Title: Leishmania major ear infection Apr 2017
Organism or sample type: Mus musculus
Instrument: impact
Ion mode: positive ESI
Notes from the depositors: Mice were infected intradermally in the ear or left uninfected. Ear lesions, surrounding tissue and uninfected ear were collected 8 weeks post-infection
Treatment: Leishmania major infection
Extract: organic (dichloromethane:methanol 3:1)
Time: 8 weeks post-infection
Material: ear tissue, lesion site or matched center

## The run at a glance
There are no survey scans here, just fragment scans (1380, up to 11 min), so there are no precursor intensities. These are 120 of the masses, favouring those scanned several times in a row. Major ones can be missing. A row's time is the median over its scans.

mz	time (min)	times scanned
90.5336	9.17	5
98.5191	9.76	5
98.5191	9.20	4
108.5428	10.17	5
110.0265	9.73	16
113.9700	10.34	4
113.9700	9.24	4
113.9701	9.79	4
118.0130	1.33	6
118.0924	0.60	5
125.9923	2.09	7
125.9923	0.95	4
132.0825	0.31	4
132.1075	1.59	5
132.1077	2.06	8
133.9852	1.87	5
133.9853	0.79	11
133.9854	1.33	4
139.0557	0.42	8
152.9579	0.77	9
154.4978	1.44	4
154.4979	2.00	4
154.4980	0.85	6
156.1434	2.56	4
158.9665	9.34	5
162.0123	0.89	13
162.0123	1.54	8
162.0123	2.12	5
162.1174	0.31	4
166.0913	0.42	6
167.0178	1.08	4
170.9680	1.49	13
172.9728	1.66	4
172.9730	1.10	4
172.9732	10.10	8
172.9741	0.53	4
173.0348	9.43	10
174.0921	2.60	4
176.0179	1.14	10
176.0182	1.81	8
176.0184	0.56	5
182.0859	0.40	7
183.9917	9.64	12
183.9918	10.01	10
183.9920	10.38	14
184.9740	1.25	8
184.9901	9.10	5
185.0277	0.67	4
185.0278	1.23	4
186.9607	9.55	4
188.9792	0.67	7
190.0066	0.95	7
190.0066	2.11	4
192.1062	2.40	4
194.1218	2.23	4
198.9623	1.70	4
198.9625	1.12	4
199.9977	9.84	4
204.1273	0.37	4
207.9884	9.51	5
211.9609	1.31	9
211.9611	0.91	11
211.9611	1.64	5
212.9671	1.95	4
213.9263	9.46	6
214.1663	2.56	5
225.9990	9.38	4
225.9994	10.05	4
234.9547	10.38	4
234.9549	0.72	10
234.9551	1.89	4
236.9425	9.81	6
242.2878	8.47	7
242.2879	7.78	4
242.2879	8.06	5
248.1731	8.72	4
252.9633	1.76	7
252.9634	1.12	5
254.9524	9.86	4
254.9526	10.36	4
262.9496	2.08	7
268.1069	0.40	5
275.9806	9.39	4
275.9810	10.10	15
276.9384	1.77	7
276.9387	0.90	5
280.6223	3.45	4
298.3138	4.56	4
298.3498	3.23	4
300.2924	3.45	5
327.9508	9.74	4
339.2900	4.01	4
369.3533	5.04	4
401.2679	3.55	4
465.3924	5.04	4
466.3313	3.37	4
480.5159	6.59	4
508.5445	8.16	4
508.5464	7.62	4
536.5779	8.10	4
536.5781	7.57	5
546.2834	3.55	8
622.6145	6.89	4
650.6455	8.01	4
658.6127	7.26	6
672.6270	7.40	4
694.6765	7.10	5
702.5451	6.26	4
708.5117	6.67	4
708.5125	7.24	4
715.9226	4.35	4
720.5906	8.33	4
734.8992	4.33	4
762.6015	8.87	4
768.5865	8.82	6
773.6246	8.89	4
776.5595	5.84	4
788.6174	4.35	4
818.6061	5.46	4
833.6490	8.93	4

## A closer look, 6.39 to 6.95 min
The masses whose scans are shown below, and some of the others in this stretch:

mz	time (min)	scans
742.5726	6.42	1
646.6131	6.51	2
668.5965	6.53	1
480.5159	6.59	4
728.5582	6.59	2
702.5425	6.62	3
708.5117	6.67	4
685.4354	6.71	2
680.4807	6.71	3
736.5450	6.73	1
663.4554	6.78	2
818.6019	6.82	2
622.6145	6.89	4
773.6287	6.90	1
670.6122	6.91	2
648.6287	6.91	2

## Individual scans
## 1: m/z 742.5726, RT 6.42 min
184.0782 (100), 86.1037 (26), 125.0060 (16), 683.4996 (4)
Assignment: C42H81NO7P+; most likely C42H80NO7P as [M+H]+. No structure assigned. Likely class: Glycerophospholipids.
Peak assignments:
  683.4996: C39H72O7P+ (C3H9N lost)
  184.0782: C12H10NO+

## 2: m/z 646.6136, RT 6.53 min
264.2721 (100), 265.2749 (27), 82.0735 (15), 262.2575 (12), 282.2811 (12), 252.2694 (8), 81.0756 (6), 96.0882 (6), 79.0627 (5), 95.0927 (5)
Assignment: Cer 18:1;O2/24:2, C42H79NO3, [M+H]+; ceramide by its class-specific fragments.
Peak assignments:
  282.2811: C18H36NO+
  264.2721: C18H34N+
  252.2694: C17H34N+

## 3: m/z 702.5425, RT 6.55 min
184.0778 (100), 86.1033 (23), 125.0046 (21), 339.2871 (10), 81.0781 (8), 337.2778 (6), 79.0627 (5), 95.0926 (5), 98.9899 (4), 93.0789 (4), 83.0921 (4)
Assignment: C39H77NO7P+; most likely C39H76NO7P as [M+H]+. No structure assigned. Likely class: Glycerophospholipids.
Peak assignments:
  184.0778: C12H10NO+

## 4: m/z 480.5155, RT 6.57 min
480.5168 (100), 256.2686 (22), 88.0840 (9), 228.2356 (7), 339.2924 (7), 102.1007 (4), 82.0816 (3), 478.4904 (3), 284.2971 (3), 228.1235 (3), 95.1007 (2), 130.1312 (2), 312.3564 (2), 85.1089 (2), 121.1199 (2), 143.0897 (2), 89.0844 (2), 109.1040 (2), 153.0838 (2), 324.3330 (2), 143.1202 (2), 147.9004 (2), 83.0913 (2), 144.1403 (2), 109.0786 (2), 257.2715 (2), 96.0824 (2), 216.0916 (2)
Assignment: No annotation.

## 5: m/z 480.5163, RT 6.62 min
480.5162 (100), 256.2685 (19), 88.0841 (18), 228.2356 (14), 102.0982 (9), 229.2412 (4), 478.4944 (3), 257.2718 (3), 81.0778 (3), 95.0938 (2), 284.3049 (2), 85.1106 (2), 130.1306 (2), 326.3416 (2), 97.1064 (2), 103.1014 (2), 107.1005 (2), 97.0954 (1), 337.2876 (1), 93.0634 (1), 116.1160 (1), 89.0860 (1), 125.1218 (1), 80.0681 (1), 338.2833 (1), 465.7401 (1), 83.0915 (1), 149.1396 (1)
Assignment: Tentative composition C32H66NO+. This spectrum alone may not be enough to confirm it.

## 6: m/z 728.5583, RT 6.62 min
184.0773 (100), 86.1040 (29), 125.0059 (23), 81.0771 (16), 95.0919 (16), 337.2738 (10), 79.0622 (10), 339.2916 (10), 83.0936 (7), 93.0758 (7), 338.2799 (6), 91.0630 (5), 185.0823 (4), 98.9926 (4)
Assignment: Tentative composition C41H79NO7P+. Likely class: Glycerophospholipids.
Peak assignments:
  339.2916: C21H39O3+
  337.2738: C21H37O3+
  184.0773: C12H10NO+

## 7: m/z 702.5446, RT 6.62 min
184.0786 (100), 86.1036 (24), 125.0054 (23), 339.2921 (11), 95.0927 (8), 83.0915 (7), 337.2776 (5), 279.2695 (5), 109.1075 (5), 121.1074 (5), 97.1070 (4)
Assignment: Tentative composition C39H77NO7P+. This scan alone may not settle the call. Much of the strong signal is not assigned to this ion.

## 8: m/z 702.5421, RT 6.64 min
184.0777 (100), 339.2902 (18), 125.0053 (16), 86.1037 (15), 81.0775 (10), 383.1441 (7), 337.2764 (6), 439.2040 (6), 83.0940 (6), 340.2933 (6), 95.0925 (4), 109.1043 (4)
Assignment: C39H77NO7P+; most likely C39H76NO7P as [M+H]+. No structure assigned. Likely class: Glycerophospholipids.
Peak assignments:
  339.2902: C21H39O3+
  337.2764: C21H37O3+
  184.0777: C12H10NO+

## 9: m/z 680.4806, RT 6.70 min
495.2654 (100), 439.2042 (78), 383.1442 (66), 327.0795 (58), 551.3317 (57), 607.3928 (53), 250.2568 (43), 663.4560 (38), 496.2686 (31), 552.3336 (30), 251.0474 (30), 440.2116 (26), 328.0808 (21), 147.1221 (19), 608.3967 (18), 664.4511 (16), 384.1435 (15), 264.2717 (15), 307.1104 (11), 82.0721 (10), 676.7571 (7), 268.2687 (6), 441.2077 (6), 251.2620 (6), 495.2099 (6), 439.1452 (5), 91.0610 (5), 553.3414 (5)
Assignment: Likely Tris(2,4-di-tert-butylphenyl)phosphate, CC(C)(C)c1ccc(OP(=O)(Oc2ccc(C(C)(C)C)cc2C(C)(C)C)Oc2ccc(C(C)(C)C)cc2C(C)(C)C)c(C(C)(C)C)c1 (C42H63O4P, [M+NH4]+). Likely class: Organic phosphoric acids and derivatives.
Ranked candidates for C42H63O4P [M+NH4]+:
  Tris(2,4-di-tert-butylphenyl)phosphate, CC(C)(C)c1ccc(OP(=O)(Oc2ccc(C(C)(C)C)cc2C(C)(C)C)Oc2ccc(C(C)(C)C)cc2C(C)(C)C)c(C(C)(C)C)c1 (0.82)
  other (0.18)
Peak assignments:
  664.4511: C41H63NO4P+ (CH4 lost)
  663.4560: C42H64O4P+ (NH3 lost)
  607.3928: C38H56O4P+ (C4H11N lost)
  551.3317: C34H48O4P+ (C8H19N lost)
  495.2654: C30H40O4P+ (C12H27N lost)
  439.2042: C26H32O4P+
  383.1442: C22H24O4P+
  307.1104: C16H20O4P+
  264.2717: C18H34N+
  251.0474: C12H12O4P+

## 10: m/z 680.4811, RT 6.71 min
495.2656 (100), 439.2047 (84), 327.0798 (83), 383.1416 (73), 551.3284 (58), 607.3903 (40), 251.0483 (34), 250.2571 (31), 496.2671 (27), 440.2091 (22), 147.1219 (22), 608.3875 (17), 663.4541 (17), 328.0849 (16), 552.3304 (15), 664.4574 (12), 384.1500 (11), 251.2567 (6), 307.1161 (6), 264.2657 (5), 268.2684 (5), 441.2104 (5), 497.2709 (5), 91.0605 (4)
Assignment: Tentatively Tris(2,4-di-tert-butylphenyl)phosphate, CC(C)(C)c1ccc(OP(=O)(Oc2ccc(C(C)(C)C)cc2C(C)(C)C)Oc2ccc(C(C)(C)C)cc2C(C)(C)C)c(C(C)(C)C)c1 (C42H63O4P, [M+NH4]+). Likely class: Organic phosphoric acids and derivatives.
Ranked candidates for C42H63O4P [M+NH4]+:
  Tris(2,4-di-tert-butylphenyl)phosphate, CC(C)(C)c1ccc(OP(=O)(Oc2ccc(C(C)(C)C)cc2C(C)(C)C)Oc2ccc(C(C)(C)C)cc2C(C)(C)C)c(C(C)(C)C)c1 (0.70)
  other (0.30)
Peak assignments:
  664.4574: C41H63NO4P+ (CH4 lost)
  663.4541: C42H64O4P+ (NH3 lost)
  608.3875: C37H55NO4P+ (C5H12 lost)
  607.3903: C38H56O4P+ (C4H11N lost)
  551.3284: C34H48O4P+ (C8H19N lost)
  495.2656: C30H40O4P+ (C12H27N lost)
  439.2047: C26H32O4P+
  383.1416: C22H24O4P+

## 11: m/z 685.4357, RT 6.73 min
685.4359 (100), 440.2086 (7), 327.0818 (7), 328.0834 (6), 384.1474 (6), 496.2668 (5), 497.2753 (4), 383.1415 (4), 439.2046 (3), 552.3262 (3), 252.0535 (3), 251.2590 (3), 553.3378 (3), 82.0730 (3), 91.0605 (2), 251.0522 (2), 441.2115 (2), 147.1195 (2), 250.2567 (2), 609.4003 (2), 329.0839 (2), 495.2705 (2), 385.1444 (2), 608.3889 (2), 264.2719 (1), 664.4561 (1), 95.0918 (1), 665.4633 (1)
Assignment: Appears at about the same time as scan 9, and together they fit one molecule, C42H63O4P, as [M+NH4]+ there and [M+Na]+ here. Likely Tris(2,4-di-tert-butylphenyl)phosphate, CC(C)(C)c1ccc(OP(=O)(Oc2ccc(C(C)(C)C)cc2C(C)(C)C)Oc2ccc(C(C)(C)C)cc2C(C)(C)C)c(C(C)(C)C)c1 (C42H63O4P, [M+Na]+).

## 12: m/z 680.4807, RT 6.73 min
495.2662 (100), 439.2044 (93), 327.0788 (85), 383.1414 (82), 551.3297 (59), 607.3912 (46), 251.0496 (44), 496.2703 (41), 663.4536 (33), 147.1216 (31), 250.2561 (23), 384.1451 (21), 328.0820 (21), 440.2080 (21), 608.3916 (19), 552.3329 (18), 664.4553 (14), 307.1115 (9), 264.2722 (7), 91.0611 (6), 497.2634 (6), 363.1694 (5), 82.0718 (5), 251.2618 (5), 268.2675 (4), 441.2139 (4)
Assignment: Tentative composition C42H67NO4P+. Likely class: Organic phosphoric acids and derivatives.
Peak assignments:
  663.4536: C42H64O4P+ (NH3 lost)
  607.3912: C38H56O4P+ (C4H11N lost)
  551.3297: C34H48O4P+ (C8H19N lost)
  495.2662: C30H40O4P+ (C12H27N lost)
  439.2044: C26H32O4P+
  383.1414: C22H24O4P+
  327.0788: C18H16O4P+
  264.2722: C18H34N+
  250.2561: C17H32N+

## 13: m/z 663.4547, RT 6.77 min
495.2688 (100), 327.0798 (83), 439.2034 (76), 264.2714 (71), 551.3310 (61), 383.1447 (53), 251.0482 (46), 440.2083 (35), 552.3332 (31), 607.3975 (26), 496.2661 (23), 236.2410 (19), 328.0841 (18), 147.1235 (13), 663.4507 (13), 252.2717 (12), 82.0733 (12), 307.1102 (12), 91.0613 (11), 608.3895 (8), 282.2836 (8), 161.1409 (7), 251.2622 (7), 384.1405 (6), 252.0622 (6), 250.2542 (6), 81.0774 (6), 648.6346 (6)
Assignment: Comes out with scan 9, and the two masses fit one molecule, C42H63O4P, as [M+NH4]+ there and [M+H]+ here. Likely Tris(2,4-di-tert-butylphenyl)phosphate, CC(C)(C)c1ccc(OP(=O)(Oc2ccc(C(C)(C)C)cc2C(C)(C)C)Oc2ccc(C(C)(C)C)cc2C(C)(C)C)c(C(C)(C)C)c1 (C42H63O4P, [M+H]+). Likely class: Organic phosphoric acids and derivatives.
Ranked candidates for C42H63O4P [M+H]+:
  Tris(2,4-di-tert-butylphenyl)phosphate, CC(C)(C)c1ccc(OP(=O)(Oc2ccc(C(C)(C)C)cc2C(C)(C)C)Oc2ccc(C(C)(C)C)cc2C(C)(C)C)c(C(C)(C)C)c1 (0.79)
  other (0.21)
Peak assignments:
  663.4507: C42H64O4P+ (precursor)
  607.3975: C38H56O4P+ (C4H8 lost)
  551.3310: C34H48O4P+ (C8H16 lost)
  495.2688: C30H40O4P+ (C12H24 lost)
  439.2034: C26H32O4P+
  383.1447: C22H24O4P+
  307.1102: C16H20O4P+

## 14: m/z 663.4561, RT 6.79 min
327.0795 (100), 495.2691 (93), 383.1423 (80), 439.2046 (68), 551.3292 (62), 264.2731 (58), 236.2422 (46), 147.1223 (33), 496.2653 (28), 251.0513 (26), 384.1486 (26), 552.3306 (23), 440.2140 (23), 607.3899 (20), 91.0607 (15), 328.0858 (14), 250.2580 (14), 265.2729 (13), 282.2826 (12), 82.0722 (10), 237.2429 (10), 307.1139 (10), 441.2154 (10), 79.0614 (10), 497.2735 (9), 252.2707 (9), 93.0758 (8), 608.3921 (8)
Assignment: Comes out with scan 9, and the two masses fit one molecule, C42H63O4P, as [M+NH4]+ there and [M+H]+ here. So this ion is probably C42H64O4P+.
Ranked candidates for C42H63O4P [M+H]+:
  Tris(2,4-di-tert-butylphenyl)phosphate, CC(C)(C)c1ccc(OP(=O)(Oc2ccc(C(C)(C)C)cc2C(C)(C)C)Oc2ccc(C(C)(C)C)cc2C(C)(C)C)c(C(C)(C)C)c1 (0.34)
  other (0.66)
Peak assignments:
  607.3899: C38H56O4P+ (C4H8 lost)
  551.3292: C34H48O4P+ (C8H16 lost)
  495.2691: C30H40O4P+ (C12H24 lost)
  439.2046: C26H32O4P+
  383.1423: C22H24O4P+
  307.1139: C23H15O+

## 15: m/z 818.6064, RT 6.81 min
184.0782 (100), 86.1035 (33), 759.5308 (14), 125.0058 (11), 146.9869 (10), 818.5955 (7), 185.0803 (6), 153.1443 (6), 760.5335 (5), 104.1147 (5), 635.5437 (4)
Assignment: C48H85NO7P+; most likely C48H84NO7P as [M+H]+. No structure assigned.
Peak assignments:
  759.5308: C45H76O7P+ (C3H9N lost)
  184.0782: C12H10NO+

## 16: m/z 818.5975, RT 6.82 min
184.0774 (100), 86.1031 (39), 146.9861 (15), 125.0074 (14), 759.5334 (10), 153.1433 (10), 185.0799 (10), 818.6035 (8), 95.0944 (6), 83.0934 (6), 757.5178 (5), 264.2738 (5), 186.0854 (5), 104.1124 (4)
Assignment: C48H85NO7P+; most likely C48H84NO7P as [M+H]+. No structure assigned. Likely class: Glycerophospholipids. This scan alone may not settle the call.
Peak assignments:
  818.6035: C48H85NO7P+ (precursor)
  759.5334: C45H76O7P+ (C3H9N lost)
  184.0774: C12H10NO+
  146.9861: C4H4O4P+

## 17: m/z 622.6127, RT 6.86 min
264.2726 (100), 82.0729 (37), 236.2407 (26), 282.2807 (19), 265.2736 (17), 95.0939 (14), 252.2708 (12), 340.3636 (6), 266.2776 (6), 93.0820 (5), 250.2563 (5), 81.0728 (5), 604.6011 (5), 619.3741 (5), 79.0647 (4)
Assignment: [M+H]+ of Cer 18:1;O2/22:0, C40H79NO3 (rule-based lipid annotation).
Peak assignments:
  604.6011: C40H78NO2+ (H2O lost)
  282.2807: C18H36NO+
  252.2708: C17H34N+
  250.2563: C17H32N+

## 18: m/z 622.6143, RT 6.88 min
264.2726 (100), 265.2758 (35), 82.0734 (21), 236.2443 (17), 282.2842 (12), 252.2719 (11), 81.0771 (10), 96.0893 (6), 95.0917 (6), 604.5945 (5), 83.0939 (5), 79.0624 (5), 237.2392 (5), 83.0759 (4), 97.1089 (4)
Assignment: Composition C40H80NO3+; not identified further. This scan alone may not settle the call. Much of the strong signal is not assigned to this ion.

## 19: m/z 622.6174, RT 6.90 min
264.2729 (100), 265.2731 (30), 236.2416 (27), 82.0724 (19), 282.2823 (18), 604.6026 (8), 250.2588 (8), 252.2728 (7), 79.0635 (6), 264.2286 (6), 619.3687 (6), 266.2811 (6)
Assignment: Composition C40H80NO3+; not identified further. This scan alone may not settle the call. Much of the strong signal is not assigned to this ion.

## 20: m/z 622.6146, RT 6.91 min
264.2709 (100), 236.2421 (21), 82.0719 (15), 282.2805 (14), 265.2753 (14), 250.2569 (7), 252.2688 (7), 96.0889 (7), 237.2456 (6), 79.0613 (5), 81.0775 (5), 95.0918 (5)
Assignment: Fragments are those of a ceramide. Mass fits Cer 18:1;O2/22:0, C40H79NO3, as [M+H]+.
Peak assignments:
  282.2805: C18H36NO+
  264.2709: C18H34N+
  252.2688: C17H34N+

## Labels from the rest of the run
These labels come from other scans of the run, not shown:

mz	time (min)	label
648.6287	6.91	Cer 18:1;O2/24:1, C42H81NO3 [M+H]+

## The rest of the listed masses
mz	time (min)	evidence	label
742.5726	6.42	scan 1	probably C42H80NO7P [M+H]+
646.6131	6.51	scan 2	Cer 18:1;O2/24:2, C42H79NO3 [M+H]+
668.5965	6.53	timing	probably [M+Na]+ of the molecule that gives 646.6131 (Cer 18:1;O2/24:2)
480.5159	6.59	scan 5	tentatively C32H66NO+
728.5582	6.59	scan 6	tentatively C41H79NO7P+
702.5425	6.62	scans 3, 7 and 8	probably C39H76NO7P [M+H]+
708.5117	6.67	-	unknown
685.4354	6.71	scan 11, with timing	probably [M+Na]+ of the molecule that gives 663.4554 (likely Tris(2,4-di-tert-butylphenyl)phosphate), usually a lab contaminant
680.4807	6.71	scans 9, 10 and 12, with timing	probably [M+NH4]+ of the molecule that gives 663.4554 (likely Tris(2,4-di-tert-butylphenyl)phosphate), usually a lab contaminant
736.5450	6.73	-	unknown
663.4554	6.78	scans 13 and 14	likely Tris(2,4-di-tert-butylphenyl)phosphate, C42H63O4P [M+H]+, usually a lab contaminant
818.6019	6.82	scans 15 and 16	probably C48H84NO7P [M+H]+
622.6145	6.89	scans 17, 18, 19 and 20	Cer 18:1;O2/22:0, C40H79NO3 [M+H]+
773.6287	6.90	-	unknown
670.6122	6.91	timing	probably [M+Na]+ of the molecule that gives 648.6287 (Cer 18:1;O2/24:1)

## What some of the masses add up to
- At 6.51 min, 2 masses probably come from one molecule, Cer 18:1;O2/24:2 (C42H79NO3): 646.6131 [M+H]+ and 668.5965 [M+Na]+.
- At 6.78 min, 3 masses probably come from one molecule, likely Tris(2,4-di-tert-butylphenyl)phosphate (C42H63O4P), usually a lab contaminant: 663.4554 [M+H]+, 685.4354 [M+Na]+ and 680.4807 [M+NH4]+.
- At 6.91 min, 2 masses probably come from one molecule, Cer 18:1;O2/24:1 (C42H81NO3): 648.6287 [M+H]+ and 670.6122 [M+Na]+.